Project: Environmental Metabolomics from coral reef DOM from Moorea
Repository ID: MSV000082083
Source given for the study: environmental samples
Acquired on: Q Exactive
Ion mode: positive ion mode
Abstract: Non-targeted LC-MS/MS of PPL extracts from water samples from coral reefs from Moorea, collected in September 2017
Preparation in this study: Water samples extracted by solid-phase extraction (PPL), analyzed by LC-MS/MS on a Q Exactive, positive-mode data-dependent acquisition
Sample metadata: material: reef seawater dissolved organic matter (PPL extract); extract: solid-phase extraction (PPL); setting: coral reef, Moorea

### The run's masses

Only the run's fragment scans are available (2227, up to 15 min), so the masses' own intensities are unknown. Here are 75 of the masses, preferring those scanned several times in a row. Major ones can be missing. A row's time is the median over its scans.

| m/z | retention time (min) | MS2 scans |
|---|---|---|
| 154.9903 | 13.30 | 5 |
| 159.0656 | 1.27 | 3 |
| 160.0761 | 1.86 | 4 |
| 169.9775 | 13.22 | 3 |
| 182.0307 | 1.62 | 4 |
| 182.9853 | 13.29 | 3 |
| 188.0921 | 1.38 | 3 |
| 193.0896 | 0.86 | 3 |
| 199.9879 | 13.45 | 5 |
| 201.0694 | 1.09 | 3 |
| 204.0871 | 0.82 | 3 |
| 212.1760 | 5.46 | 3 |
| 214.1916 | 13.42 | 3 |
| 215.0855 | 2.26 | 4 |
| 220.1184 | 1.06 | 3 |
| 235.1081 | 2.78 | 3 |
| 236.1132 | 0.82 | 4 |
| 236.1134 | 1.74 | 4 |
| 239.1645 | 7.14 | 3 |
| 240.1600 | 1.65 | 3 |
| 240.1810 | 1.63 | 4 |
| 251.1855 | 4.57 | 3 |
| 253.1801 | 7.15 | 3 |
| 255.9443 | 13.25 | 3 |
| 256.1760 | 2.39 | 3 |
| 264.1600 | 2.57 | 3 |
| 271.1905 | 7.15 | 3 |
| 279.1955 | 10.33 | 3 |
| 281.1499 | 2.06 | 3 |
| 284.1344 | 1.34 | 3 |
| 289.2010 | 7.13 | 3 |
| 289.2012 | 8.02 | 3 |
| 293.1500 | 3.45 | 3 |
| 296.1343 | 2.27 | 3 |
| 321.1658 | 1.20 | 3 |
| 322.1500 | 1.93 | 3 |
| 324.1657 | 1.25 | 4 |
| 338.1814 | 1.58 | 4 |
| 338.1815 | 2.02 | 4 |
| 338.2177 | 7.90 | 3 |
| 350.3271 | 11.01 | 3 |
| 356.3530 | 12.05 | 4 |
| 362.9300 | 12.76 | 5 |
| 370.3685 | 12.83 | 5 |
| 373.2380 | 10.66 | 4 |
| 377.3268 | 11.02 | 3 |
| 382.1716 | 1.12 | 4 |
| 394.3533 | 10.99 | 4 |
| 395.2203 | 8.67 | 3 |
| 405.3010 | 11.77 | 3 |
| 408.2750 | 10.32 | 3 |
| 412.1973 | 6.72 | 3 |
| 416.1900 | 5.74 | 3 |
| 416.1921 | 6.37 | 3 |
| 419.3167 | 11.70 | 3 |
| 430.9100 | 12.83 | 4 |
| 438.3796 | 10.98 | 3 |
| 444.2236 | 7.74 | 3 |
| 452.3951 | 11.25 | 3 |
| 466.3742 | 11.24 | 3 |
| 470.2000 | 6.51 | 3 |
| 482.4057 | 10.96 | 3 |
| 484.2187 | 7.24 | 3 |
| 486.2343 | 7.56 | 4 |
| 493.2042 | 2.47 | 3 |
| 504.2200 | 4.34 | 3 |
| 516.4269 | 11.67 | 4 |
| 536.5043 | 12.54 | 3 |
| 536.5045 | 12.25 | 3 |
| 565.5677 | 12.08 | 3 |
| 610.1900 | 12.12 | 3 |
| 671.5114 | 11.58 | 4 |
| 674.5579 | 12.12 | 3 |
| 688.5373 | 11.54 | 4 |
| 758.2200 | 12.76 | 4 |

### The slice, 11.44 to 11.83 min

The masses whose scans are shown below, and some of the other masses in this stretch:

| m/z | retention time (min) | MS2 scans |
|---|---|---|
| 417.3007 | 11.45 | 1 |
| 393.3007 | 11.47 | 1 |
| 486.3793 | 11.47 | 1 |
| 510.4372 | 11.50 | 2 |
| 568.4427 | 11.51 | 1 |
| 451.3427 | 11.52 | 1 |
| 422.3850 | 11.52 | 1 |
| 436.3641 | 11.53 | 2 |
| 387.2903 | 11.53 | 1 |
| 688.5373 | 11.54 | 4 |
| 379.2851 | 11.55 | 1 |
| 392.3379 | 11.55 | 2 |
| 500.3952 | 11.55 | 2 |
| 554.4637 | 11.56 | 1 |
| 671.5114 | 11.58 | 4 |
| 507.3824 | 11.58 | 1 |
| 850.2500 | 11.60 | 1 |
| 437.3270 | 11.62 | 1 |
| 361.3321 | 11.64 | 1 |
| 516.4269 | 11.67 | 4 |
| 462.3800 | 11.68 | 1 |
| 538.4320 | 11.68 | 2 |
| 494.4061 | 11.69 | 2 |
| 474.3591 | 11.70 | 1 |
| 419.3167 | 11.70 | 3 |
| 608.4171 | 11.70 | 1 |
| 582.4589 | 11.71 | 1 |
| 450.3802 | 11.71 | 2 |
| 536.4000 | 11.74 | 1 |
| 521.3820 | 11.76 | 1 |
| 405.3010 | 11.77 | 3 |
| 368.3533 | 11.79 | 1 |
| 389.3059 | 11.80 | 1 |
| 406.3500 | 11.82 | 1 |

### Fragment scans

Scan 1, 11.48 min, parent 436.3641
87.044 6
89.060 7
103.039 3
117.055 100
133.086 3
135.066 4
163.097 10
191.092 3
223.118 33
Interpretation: Ion C23H50NO6+, likely [M+NH4]+ of C23H46O6; structure open.
Ranked candidates for C23H46O6 [M+NH4]+: CCCCCCCCCCCCCCOCCOCCOCCOCC(=O)OC (in silico) (0.20) | none of these (0.80)

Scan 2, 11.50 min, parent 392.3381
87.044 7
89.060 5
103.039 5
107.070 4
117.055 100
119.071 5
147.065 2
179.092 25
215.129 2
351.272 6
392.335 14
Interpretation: Ion C21H46NO5+, likely [M+NH4]+ of C21H42O5; structure open.
Ranked candidates for C21H42O5 [M+NH4]+: CCCCCCCCCCCCCCOCCOCCOCC(=O)OC (in silico) (0.17) | none of these (0.83)

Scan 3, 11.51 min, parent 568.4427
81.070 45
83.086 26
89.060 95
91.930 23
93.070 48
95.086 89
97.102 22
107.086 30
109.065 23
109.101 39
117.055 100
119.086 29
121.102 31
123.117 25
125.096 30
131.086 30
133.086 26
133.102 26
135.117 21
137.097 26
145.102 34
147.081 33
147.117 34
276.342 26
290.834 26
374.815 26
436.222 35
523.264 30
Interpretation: Ion C29H62NO9+, likely [M+NH4]+ of C29H58O9; structure open. Class: Carboxylic acids and derivatives. A better scan would help confirm this.
Ranked candidates for C29H58O9 [M+NH4]+: CCCCCCCCCCCCCCOCCOCCOCCOCCOCCOCCOCC(=O)OC (in silico) (0.19) | none of these (0.81)

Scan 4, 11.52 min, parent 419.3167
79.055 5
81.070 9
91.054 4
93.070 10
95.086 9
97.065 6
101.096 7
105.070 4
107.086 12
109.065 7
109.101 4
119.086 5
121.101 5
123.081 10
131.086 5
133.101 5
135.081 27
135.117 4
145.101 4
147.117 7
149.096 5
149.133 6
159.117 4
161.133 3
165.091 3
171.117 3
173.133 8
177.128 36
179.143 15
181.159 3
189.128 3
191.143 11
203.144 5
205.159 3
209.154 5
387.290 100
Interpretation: The ion is C26H43O4+.

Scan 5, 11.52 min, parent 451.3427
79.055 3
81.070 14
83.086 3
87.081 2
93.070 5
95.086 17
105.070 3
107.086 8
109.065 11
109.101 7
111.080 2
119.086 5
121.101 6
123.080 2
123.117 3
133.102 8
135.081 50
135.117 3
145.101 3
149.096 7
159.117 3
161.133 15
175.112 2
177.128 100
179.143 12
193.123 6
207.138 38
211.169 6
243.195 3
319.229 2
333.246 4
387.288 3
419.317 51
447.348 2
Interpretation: The ion is C27H47O5+.

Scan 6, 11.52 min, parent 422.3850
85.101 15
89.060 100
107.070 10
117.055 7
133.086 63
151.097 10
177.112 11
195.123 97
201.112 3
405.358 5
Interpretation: Ion C23H52NO5+, likely [M+NH4]+ of C23H48O5; structure open.
Ranked candidates for C23H48O5 [M+NH4]+: 2-[2-[2-(2-pentadecoxyethoxy)ethoxy]ethoxy]ethanol, CCCCCCCCCCCCCCCOCCOCCOCCOCCO (0.48) | none of these (0.52)

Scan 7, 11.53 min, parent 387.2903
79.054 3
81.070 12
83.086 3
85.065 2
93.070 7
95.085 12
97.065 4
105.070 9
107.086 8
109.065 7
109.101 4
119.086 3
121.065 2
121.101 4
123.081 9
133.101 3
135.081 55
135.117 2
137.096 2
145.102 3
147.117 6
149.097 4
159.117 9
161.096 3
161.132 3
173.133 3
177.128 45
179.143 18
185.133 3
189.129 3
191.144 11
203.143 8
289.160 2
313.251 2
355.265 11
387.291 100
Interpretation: The ion is C25H39O3+.

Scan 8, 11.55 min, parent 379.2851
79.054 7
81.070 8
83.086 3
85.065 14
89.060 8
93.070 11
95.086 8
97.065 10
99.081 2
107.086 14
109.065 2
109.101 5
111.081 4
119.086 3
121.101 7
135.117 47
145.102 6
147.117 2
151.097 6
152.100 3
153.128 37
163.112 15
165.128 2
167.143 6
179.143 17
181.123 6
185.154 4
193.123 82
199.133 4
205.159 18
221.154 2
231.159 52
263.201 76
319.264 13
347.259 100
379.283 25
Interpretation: The ion is C23H39O4+.

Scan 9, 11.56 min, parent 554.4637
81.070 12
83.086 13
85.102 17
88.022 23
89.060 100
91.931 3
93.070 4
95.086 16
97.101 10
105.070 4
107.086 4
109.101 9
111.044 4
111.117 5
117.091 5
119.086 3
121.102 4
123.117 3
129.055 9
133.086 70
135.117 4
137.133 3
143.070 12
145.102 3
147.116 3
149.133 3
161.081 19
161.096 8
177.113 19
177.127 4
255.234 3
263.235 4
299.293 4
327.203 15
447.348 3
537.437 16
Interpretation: Ion C29H64NO8+, likely [M+NH4]+ of C29H60O8; structure open.
Ranked candidates for C29H60O8 [M+NH4]+: CCCCCCCCCCCCCCCOCCOCCOCCOCCOCCOCCOCCO (0.41) | CC(C)CCCC(C)CCCC(C)CCOCCOCCOCCOCCOCCOCCOCCO (0.04) | none of these (0.55)

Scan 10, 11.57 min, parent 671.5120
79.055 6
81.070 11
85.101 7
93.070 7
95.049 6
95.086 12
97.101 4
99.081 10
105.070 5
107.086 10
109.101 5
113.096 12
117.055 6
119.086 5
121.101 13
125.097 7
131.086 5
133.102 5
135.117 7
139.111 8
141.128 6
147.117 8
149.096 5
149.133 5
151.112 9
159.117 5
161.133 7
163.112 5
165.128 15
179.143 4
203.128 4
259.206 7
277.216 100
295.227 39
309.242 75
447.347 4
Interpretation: Fragments with one fitting formula: 165.128 C11H17O+, 121.101 C9H13+, 113.096 C7H13O+, 95.086 C7H11+, 81.070 C6H9+. Candidate ion formulas, none certain: C38H71O9+ 0.22. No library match.

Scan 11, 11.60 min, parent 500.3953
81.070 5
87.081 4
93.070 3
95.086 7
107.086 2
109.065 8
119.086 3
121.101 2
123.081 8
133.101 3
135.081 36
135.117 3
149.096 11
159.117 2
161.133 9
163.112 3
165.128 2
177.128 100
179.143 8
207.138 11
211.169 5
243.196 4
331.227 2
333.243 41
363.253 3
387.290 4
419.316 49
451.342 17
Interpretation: Ion C28H54NO6+, likely [M+NH4]+ of C28H50O6; structure open.

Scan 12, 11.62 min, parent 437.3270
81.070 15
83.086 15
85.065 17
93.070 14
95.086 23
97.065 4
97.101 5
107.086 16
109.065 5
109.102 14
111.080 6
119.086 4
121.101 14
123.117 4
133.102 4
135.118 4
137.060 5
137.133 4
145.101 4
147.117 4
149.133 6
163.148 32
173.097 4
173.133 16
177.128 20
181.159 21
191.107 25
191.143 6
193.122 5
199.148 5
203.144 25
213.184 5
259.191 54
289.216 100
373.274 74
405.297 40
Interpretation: Best ion formula, uncertain: C26H45O5+.

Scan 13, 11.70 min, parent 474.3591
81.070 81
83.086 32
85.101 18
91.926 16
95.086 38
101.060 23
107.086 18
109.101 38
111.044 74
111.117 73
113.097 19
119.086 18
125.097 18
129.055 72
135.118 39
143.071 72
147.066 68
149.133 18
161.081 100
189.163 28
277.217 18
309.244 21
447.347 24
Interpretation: Precursor loses HCN to 447.347. Fragments with one fitting formula: 161.081 C7H13O4+, 143.071 C7H11O3+, 111.117 C8H15+, 111.044 C6H7O2+, 81.070 C6H9+. Candidate ion formulas, none certain: C29H48NO4+ 0.58. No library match.

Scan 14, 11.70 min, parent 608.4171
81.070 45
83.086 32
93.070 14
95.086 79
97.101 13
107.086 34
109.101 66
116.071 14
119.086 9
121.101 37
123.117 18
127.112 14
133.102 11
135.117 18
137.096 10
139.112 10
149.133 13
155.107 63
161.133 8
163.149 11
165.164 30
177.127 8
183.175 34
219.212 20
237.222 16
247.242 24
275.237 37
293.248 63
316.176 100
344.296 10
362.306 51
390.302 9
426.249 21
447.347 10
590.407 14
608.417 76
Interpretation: The ion is C34H58NO8+.

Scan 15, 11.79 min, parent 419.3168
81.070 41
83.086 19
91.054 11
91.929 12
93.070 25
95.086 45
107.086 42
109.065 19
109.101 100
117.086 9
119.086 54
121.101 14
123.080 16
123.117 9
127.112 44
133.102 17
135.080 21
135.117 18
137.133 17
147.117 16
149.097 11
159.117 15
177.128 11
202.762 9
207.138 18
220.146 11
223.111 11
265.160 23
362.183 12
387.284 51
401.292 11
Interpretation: The ion is C26H43O4+.

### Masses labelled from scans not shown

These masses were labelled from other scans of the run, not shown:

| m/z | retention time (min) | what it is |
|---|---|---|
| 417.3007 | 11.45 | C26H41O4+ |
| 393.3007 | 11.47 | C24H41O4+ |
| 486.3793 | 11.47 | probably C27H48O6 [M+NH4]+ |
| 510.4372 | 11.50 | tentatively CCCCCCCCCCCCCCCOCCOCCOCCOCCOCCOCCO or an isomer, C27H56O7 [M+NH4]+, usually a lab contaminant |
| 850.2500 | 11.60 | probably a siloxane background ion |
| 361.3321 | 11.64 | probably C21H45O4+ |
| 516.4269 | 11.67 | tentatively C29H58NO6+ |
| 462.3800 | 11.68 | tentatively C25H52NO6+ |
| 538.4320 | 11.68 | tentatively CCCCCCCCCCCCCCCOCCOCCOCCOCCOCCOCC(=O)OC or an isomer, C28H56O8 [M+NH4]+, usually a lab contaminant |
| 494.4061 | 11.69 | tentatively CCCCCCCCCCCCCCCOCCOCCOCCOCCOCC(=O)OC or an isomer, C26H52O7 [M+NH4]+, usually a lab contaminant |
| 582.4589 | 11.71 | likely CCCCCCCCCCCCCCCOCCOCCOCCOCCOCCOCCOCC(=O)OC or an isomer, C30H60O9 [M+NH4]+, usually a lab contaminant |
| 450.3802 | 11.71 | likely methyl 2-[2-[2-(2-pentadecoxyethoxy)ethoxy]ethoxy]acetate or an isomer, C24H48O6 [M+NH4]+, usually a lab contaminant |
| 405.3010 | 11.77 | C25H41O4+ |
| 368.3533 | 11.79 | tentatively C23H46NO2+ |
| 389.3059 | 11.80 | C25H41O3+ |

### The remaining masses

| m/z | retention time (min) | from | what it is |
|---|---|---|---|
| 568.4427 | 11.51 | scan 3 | probably C29H58O9 [M+NH4]+ |
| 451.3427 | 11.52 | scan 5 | C27H47O5+ |
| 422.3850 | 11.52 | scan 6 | probably C23H48O5 [M+NH4]+, in a PEG-type series, so probably a contaminant |
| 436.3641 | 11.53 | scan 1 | probably C23H46O6 [M+NH4]+ |
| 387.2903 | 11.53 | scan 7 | C25H39O3+ |
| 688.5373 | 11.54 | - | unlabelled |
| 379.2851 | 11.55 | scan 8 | C23H39O4+ |
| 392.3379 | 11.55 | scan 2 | probably C21H42O5 [M+NH4]+ |
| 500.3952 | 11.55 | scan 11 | probably C28H50O6 [M+NH4]+ |
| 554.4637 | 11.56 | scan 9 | probably C29H60O8 [M+NH4]+, in a PEG-type series, so probably a contaminant |
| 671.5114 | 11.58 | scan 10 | unlabelled |
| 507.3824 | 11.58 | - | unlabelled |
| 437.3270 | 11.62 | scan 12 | tentatively C26H45O5+ |
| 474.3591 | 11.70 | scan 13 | unlabelled |
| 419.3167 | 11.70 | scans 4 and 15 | C26H43O4+ |
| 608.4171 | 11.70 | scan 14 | C34H58NO8+ |
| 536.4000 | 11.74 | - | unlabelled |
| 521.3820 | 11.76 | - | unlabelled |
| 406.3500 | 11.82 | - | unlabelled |